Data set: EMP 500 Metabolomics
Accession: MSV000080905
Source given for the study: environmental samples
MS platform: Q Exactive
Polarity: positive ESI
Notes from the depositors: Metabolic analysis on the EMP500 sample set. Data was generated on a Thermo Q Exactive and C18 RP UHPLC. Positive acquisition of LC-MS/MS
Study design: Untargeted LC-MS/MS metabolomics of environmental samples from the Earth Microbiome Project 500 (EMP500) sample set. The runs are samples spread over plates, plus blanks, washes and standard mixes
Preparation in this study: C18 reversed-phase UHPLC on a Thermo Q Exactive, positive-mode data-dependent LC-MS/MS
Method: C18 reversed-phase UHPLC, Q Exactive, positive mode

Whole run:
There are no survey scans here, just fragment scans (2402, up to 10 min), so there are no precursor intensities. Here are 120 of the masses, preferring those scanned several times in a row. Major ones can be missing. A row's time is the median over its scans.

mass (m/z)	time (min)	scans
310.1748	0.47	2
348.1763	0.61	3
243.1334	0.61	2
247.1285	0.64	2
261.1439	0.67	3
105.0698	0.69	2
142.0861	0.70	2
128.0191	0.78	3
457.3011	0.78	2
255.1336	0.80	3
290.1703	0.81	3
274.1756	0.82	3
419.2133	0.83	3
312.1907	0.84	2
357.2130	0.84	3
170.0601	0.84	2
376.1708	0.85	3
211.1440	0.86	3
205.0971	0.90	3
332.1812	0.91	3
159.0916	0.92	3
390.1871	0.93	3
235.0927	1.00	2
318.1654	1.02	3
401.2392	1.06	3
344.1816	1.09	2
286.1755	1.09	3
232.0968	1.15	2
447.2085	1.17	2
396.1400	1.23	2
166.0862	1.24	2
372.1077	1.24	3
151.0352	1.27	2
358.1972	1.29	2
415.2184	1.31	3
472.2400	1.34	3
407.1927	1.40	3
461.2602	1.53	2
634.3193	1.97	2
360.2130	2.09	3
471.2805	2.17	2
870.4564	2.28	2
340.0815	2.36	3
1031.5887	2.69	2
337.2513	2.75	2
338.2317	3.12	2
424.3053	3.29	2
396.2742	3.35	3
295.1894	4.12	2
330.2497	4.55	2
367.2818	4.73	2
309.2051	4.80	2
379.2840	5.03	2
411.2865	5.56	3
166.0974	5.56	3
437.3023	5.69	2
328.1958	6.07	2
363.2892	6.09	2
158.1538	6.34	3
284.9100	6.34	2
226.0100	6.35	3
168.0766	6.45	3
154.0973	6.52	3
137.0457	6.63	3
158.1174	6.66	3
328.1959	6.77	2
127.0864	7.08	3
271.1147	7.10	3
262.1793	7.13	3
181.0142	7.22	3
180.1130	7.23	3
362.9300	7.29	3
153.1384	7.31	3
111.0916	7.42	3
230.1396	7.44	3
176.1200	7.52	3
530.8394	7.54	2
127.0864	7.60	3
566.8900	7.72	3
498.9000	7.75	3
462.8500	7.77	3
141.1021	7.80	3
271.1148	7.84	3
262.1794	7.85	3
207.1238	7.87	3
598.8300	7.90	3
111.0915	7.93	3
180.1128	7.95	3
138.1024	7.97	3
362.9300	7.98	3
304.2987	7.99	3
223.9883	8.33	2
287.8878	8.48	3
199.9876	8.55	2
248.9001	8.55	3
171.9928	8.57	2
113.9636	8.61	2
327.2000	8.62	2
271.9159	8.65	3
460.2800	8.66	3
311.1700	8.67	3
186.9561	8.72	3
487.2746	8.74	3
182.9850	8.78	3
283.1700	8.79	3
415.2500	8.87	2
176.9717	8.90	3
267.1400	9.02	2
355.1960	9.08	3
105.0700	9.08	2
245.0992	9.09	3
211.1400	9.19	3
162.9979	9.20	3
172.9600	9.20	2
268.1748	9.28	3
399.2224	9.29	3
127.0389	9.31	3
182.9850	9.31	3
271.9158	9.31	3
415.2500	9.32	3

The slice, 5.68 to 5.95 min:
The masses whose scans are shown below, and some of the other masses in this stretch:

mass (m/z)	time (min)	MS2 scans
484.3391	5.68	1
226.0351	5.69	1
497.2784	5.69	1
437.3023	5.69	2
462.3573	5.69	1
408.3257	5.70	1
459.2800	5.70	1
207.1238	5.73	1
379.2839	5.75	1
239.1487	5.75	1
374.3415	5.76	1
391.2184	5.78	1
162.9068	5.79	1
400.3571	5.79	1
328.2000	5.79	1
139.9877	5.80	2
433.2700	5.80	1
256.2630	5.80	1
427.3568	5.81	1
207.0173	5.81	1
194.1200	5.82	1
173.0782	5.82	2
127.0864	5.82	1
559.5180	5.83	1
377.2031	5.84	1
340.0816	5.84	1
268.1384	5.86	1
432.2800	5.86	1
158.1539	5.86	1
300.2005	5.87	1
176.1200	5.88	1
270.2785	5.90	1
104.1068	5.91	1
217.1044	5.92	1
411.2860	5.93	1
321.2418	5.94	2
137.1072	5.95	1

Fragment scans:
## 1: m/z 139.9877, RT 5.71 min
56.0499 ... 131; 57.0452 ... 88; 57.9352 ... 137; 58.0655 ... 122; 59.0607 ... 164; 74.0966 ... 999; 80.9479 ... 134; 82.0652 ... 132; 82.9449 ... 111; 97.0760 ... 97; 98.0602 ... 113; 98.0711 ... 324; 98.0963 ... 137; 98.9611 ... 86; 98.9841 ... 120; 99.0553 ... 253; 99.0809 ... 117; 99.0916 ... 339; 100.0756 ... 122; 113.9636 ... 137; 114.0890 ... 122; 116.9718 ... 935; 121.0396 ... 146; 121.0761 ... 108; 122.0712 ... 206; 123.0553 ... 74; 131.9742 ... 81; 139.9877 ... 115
Unknown.

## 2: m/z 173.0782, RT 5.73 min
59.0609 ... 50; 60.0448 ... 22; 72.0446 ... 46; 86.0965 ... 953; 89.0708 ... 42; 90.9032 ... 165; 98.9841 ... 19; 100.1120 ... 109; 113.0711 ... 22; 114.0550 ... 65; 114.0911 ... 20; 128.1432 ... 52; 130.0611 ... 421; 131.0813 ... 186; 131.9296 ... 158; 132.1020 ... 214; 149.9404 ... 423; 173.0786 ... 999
Small ions: 131.0813 C5H11N2O2+, 114.0550 C5H8NO2+.

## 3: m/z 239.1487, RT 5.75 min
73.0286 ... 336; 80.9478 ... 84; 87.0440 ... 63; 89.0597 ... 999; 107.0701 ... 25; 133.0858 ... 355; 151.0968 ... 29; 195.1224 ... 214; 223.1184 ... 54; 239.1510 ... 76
[M+H]+ of C10H22O6, probably pentaethylene glycol, OCCOCCOCCOCCOCCO. Likely class: Organooxygen compounds.
Chance of each structure for C10H22O6 [M+H]+:
pentaethylene glycol, OCCOCCOCCOCCOCCO (0.88)
other (0.12)
Peak assignments:
73.0286 C3H5O2+
87.0440 C4H7O2+
89.0597 C4H9O2+ (*CCOCCO)
133.0858 C6H13O3+ (*CCOCCOCCO)
195.1224 C8H19O5+ loss of C2H4O
223.1184 C9H19O6+ loss of CH4
239.1510 C10H23O6+ (precursor)

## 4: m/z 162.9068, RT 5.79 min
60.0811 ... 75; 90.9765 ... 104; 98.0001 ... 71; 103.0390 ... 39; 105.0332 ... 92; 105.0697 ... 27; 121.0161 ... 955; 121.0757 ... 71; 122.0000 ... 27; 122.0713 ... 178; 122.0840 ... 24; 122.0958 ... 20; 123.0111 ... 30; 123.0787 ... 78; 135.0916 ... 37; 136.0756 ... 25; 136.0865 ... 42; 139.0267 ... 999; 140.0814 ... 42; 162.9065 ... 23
No confident match or formula.

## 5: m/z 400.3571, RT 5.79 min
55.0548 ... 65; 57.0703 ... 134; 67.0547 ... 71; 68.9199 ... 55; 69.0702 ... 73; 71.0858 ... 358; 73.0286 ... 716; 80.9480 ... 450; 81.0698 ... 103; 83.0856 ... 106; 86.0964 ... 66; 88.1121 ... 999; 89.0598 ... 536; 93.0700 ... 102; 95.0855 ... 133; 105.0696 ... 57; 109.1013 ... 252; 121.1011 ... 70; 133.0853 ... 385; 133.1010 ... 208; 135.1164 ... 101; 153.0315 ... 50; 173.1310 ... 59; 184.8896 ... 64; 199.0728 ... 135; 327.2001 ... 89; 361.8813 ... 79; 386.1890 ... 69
Tentatively amylamine-C22:5, CCC=CCC=CCC=CCC=CCC=CCCCCCC(=O)NCCCCC or a related isomer (C27H45NO, [M+H]+).
Chance of each structure for C27H45NO [M+H]+:
amylamine-C22:5, CCC=CCC=CCC=CCC=CCC=CCCCCCC(=O)NCCCCC (0.34)
CC(C)CCCC(C)C1CCC2C3C(C)CC4NC(=O)C=CC4(C)C3CCC12C (0.04)
other (0.62)
Peak assignments:
55.0548 C4H7+
57.0703 C4H9+
67.0547 C5H7+
69.0702 C5H9+
71.0858 C5H11+
81.0698 C6H9+
83.0856 C6H11+
86.0964 C5H12N+
88.1121 C5H14N+
93.0700 C7H9+
95.0855 C7H11+
105.0696 C8H9+
109.1013 C8H13+
121.1011 C9H13+
133.1010 C10H13+
135.1164 C10H15+

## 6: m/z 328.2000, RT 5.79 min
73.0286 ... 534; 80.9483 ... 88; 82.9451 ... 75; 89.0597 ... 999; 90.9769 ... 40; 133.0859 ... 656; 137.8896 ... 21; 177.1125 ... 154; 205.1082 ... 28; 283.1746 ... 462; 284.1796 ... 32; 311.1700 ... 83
Small ions: 133.0859 C6H13O3+, 89.0597 C4H9O2+, 73.0286 C3H5O2+.

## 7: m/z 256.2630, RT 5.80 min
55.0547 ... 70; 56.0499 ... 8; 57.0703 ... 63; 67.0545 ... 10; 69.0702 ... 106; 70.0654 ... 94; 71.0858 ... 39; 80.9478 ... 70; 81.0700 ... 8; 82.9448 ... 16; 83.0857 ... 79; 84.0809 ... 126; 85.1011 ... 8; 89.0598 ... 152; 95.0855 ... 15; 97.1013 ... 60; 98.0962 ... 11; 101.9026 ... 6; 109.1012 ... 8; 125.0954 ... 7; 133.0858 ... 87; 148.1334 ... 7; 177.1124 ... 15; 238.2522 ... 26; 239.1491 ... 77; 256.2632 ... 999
Ion C16H34NO+, likely [M+H]+ of C16H33NO; structure open.
Peak assignments:
55.0547 C4H7+
56.0499 C3H6N+
57.0703 C4H9+
67.0545 C5H7+
69.0702 C5H9+
70.0654 C4H8N+
71.0858 C5H11+
81.0700 C6H9+
83.0857 C6H11+
84.0809 C5H10N+
85.1011 C6H13+
95.0855 C7H11+
97.1013 C7H13+
98.0962 C6H12N+
109.1012 C8H13+
125.0954 C8H13O+
238.2522 C16H32N+ loss of H2O
256.2632 C16H34NO+ (precursor)

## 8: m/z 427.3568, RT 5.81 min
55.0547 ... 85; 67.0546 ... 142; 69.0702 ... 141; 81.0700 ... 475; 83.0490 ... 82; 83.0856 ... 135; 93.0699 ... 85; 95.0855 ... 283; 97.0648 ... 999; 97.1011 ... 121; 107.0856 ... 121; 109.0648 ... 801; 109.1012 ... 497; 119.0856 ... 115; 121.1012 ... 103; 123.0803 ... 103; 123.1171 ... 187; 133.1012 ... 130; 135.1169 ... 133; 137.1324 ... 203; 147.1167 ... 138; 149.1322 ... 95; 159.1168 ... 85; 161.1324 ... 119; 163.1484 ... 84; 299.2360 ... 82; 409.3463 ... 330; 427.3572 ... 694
Ion C29H47O2+, likely [M+H]+ of C29H46O2; structure open. Likely class: Steroids and steroid derivatives.
Chance of each structure for C29H46O2 [M+H]+:
CCC(C=CC(C)C1CCC2C3CCC4=CC(=O)CCC4(C)C3CCC12C)C(C)CO (0.07)
C=CC(O)(CCC(C)C1CCC2C3CCC4=CC(=O)CCC4(C)C3CCC12C)C(C)C (0.04)
other (0.89)
Peak assignments:
55.0547 C4H7+
67.0546 C5H7+
69.0702 C5H9+
81.0700 C6H9+
83.0490 C5H7O+
83.0856 C6H11+
93.0699 C7H9+
95.0855 C7H11+
97.0648 C6H9O+
97.1011 C7H13+
107.0856 C8H11+
109.0648 C7H9O+
109.1012 C8H13+
119.0856 C9H11+
121.1012 C9H13+
123.0803 C8H11O+
123.1171 C9H15+
133.1012 C10H13+
135.1169 C10H15+
137.1324 C10H17+
147.1167 C11H15+
149.1322 C11H17+
159.1168 C12H15+
161.1324 C12H17+
163.1484 C12H19+
299.2360 C21H31O+
409.3463 C29H45O+ loss of H2O
427.3572 C29H47O2+ (precursor)

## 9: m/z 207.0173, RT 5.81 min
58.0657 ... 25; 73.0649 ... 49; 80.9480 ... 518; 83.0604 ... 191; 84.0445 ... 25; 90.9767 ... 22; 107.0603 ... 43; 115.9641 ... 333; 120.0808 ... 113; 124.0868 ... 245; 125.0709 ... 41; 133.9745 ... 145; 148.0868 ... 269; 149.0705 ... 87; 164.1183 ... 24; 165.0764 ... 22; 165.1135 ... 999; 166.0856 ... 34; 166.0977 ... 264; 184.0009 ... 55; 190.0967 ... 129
Small ions: 83.0604 C4H7N2+.

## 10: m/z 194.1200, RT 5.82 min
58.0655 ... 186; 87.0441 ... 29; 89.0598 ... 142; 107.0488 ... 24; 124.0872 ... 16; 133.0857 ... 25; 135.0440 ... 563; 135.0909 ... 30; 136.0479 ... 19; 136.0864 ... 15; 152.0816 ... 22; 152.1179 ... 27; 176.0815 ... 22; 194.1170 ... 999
Ion C11H16NO2+, likely [M+H]+ of C11H15NO2; structure open.
Peak assignments:
58.0655 C3H8N+
87.0441 C4H7O2+
107.0488 C7H7O+ loss of C4H9NO
135.0440 C8H7O2+ loss of C3H9N
194.1170 C11H16NO2+ (precursor)

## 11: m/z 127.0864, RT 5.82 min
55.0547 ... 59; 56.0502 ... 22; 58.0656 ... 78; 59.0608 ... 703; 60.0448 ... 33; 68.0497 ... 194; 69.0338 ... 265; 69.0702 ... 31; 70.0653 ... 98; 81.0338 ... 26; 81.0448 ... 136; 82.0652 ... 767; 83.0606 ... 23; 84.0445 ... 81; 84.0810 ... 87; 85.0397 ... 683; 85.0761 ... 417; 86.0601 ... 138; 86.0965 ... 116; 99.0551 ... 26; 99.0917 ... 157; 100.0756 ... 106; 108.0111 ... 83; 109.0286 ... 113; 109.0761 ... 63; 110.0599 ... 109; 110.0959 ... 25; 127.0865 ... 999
The ion is C6H11N2O+.
Peak assignments:
55.0547 C4H7+ loss of C2H4N2O
58.0656 C3H8N+ loss of C3H3NO
59.0608 C2H7N2+ loss of C4H4O
60.0448 C2H6NO+ loss of C4H5N
68.0497 C4H6N+ loss of C2H5NO
69.0338 C4H5O+ loss of C2H6N2
69.0702 C5H9+ loss of CH2N2O
70.0653 C4H8N+ loss of C2H3NO
81.0448 C4H5N2+ loss of C2H6O
82.0652 C5H8N+ loss of CH3NO
84.0445 C4H6NO+ loss of C2H5N
84.0810 C5H10N+ loss of HNCO
85.0397 C3H5N2O+ loss of C3H6
85.0761 C4H9N2+ loss of C2H2O
86.0601 C4H8NO+ loss of C2H3N
99.0917 C5H11N2+ loss of CO
100.0756 C5H10NO+ loss of HCN
109.0761 C6H9N2+ loss of H2O
110.0599 C6H8NO+ loss of NH3
127.0865 C6H11N2O+ (precursor)

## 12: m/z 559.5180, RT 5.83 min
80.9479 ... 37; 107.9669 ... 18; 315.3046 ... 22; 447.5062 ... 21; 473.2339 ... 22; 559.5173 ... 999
The ion is C34H68N2NaO2+. This ion alone may not settle the call.

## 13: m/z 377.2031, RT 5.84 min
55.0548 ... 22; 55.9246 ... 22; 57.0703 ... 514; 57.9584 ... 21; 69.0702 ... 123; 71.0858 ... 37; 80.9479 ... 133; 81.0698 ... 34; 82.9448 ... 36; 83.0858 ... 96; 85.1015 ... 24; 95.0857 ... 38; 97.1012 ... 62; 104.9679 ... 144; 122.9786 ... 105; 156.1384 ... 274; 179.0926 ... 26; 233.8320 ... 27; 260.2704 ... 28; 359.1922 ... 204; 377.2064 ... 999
Candidate ion formulas, none certain: C15H29N4O7+ 0.10. Neutral losses: H2O to 359.1922. Small ions: 156.1384 C9H18NO+, 97.1012 C7H13+, 95.0857 C7H11+, 83.0858 C6H11+, 81.0698 C6H9+, 71.0858 C5H11+, 69.0702 C5H9+, 57.0703 C4H9+.

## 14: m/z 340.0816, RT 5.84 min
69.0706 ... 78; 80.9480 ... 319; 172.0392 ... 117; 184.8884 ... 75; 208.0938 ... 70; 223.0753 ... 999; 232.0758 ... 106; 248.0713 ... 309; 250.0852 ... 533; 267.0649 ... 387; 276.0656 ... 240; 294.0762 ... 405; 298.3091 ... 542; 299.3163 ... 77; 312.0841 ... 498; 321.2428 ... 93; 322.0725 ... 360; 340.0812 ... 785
Ion C18H14NO6+, likely [M+H]+ of C18H13NO6; structure open.
Chance of each structure for C18H13NO6 [M+H]+:
O=C(O)c1ccc2c(c1)C(=O)N(C(Cc1ccccc1)C(=O)O)C2=O (0.09)
3,4-bis(4-hydroxyphenyl)-1H-pyrrole-2,5-dicarboxylic acid, O=C(O)c1[nH]c(C(=O)O)c(-c2ccc(O)cc2)c1-c1ccc(O)cc1 (0.09)
other (0.82)
Peak assignments:
172.0392 C10H6NO2+
223.0753 C15H11O2+
232.0758 C16H10NO+
248.0713 C16H10NO2+ loss of C2H4O4
250.0852 C16H12NO2+ loss of C2H2O4
267.0649 C16H11O4+ loss of C2H3NO2
276.0656 C17H10NO3+ loss of CH2O2 + H2O
294.0762 C17H12NO4+ loss of CH2O2
322.0725 C18H12NO5+ loss of H2O
340.0812 C18H14NO6+ (precursor)

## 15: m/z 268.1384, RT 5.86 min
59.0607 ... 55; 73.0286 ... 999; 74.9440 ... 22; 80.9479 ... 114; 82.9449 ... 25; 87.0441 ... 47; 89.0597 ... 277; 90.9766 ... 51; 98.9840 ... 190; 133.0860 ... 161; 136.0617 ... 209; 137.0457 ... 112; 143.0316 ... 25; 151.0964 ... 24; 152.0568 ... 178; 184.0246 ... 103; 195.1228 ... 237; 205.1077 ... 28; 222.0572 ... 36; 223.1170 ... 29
Ion formula probably C10H22NO7+. This spectrum alone may not be enough to confirm it.
Chance of each structure for C10H18O7 [M+NH4]+:
CC(O)C(=O)OCCOCCOC(=O)C(C)O (0.10)
3-[2-[2-(2-carboxyethoxy)ethoxy]ethoxy]propanoic acid, O=C(O)CCOCCOCCOCCC(=O)O (0.03)
other (0.87)
Peak assignments:
73.0286 C3H5O2+
87.0441 C4H7O2+
89.0597 C4H9O2+
133.0860 C6H13O3+
195.1228 C8H19O5+ loss of C2H3NO2

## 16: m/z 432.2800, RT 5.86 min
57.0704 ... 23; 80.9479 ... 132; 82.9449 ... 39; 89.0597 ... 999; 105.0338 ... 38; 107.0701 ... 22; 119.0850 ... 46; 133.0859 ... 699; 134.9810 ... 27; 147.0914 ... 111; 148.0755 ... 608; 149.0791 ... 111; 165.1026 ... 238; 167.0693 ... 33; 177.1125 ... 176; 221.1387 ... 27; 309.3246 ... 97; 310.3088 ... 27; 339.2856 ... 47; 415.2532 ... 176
Ion formula probably C18H42NO10+.
Peak assignments:
89.0597 C4H9O2+
119.0850 C9H11+
133.0859 C6H13O3+
177.1125 C8H17O4+
415.2532 C18H39O10+ loss of NH3

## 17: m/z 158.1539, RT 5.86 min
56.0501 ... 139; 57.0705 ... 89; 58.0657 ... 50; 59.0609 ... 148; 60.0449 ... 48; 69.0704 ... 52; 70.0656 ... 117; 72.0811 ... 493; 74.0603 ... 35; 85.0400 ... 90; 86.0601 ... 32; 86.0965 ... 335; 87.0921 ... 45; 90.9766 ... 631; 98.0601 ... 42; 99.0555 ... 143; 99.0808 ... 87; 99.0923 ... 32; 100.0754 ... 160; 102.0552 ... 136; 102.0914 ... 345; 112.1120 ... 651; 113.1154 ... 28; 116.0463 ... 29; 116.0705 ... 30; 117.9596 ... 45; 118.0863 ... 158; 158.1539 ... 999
Ion C9H20NO+, likely [M+H]+ of C9H19NO; structure open.
Peak assignments:
56.0501 C3H6N+
57.0705 C4H9+
58.0657 C3H8N+
60.0449 C2H6NO+ loss of C7H14
69.0704 C5H9+ loss of C4H11NO
70.0656 C4H8N+ loss of C5H12O
72.0811 C4H10N+ loss of C5H10O
74.0603 C3H8NO+ loss of C6H12
86.0601 C4H8NO+ loss of C5H12
86.0965 C5H12N+ loss of C4H8O
99.0808 C6H11O+ loss of C3H9N
100.0754 C5H10NO+ loss of C4H10
102.0914 C5H12NO+ loss of C4H8
112.1120 C7H14N+ loss of C2H6O
158.1539 C9H20NO+ (precursor)

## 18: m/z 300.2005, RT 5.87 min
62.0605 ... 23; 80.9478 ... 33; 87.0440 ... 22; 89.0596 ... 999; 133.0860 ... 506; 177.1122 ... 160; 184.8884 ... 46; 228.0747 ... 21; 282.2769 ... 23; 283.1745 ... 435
C12H26O7, seen as [M+NH4]+; assigned to Hexaethylene glycol, OCCOCCOCCOCCOCCOCCO.
Chance of each structure for C12H26O7 [M+NH4]+:
Hexaethylene glycol, OCCOCCOCCOCCOCCOCCO (0.94)
other (0.06)
Peak assignments:
89.0596 C4H9O2+ (*CCOCCO)
133.0860 C6H13O3+ (*CCOCCOCCO)
283.1745 C12H27O7+ loss of NH3

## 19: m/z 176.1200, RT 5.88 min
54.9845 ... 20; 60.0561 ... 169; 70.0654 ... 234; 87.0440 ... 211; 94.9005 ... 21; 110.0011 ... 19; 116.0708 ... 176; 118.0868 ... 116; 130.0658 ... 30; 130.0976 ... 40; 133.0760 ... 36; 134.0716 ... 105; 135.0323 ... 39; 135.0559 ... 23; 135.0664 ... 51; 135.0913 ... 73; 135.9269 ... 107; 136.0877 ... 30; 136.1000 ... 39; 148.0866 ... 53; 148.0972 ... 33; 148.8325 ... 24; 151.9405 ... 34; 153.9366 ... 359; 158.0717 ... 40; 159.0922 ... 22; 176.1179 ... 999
Small ions: 159.0922 C10H11N2+, 133.0760 C8H9N2+, 130.0658 C9H8N+, 70.0654 C4H8N+.

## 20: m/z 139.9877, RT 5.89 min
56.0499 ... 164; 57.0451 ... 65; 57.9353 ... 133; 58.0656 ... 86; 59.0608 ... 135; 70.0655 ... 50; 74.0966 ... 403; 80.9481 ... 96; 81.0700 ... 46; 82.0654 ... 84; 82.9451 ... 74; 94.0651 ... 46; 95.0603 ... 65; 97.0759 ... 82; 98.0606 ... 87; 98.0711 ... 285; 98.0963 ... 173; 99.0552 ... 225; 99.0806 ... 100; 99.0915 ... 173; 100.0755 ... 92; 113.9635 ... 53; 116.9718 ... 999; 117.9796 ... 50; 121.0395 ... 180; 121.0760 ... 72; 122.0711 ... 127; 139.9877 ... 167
Reads as nickel adduct ion (NiC4H6N2+).

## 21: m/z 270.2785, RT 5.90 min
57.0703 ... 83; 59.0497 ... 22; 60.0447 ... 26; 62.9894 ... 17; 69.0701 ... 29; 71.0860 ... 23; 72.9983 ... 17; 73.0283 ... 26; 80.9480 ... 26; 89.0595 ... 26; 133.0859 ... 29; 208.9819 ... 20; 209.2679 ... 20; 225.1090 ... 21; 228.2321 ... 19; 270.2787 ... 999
Ion formula probably C17H36NO+.

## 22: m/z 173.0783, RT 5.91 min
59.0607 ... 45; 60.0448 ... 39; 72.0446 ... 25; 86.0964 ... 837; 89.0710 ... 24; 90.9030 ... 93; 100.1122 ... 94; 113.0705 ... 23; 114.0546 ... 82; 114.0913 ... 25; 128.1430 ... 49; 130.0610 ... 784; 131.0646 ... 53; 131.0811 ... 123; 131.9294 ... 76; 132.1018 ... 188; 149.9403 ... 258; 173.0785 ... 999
Small ions: 131.0811 C5H11N2O2+, 114.0546 C5H8NO2+.

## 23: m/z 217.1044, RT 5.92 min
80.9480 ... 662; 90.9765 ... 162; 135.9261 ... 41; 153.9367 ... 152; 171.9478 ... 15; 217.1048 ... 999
Reads as inorganic or metal-containing ion.

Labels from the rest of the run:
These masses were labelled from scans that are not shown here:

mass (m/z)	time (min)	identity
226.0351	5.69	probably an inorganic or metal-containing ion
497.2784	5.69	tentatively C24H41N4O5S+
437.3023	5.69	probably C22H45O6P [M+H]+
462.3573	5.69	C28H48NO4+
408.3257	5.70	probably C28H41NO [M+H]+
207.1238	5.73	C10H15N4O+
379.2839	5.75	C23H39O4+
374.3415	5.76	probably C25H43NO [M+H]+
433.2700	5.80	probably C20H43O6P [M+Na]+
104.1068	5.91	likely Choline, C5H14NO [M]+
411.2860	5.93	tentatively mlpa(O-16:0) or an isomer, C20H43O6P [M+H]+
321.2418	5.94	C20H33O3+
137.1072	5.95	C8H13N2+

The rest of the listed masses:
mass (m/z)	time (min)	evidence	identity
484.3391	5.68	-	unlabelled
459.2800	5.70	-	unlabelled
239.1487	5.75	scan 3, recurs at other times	likely pentaethylene glycol, C10H22O6 [M+H]+, usually a lab contaminant (perhaps background, or a peak's tail)
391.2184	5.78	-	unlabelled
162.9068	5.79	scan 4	unlabelled
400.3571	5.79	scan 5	tentatively amylamine-C22:5 or an isomer, C27H45NO [M+H]+
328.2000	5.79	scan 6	unlabelled
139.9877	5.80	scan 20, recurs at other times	probably a nickel adduct ion (perhaps background, or a peak's tail)
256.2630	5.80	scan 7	probably C16H33NO [M+H]+
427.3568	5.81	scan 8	probably C29H46O2 [M+H]+
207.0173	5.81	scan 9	unlabelled
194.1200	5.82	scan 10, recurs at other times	probably C11H15NO2 [M+H]+ (perhaps background, or a peak's tail)
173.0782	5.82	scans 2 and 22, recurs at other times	unlabelled (perhaps background, or a peak's tail)
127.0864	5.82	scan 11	C6H11N2O+
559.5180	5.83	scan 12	probably C34H68N2NaO2+
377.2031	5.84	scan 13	unlabelled
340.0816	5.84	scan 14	probably C18H13NO6 [M+H]+
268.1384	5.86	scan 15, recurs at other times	tentatively C10H22NO7+ (perhaps background, or a peak's tail)
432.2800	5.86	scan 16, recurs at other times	tentatively C18H42NO10+ (perhaps background, or a peak's tail)
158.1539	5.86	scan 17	probably C9H19NO [M+H]+
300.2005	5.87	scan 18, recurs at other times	Hexaethylene glycol, C12H26O7 [M+NH4]+, usually a lab contaminant (perhaps background, or a peak's tail)
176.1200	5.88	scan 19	unlabelled
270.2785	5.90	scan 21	tentatively C17H36NO+
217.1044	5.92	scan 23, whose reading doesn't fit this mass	unlabelled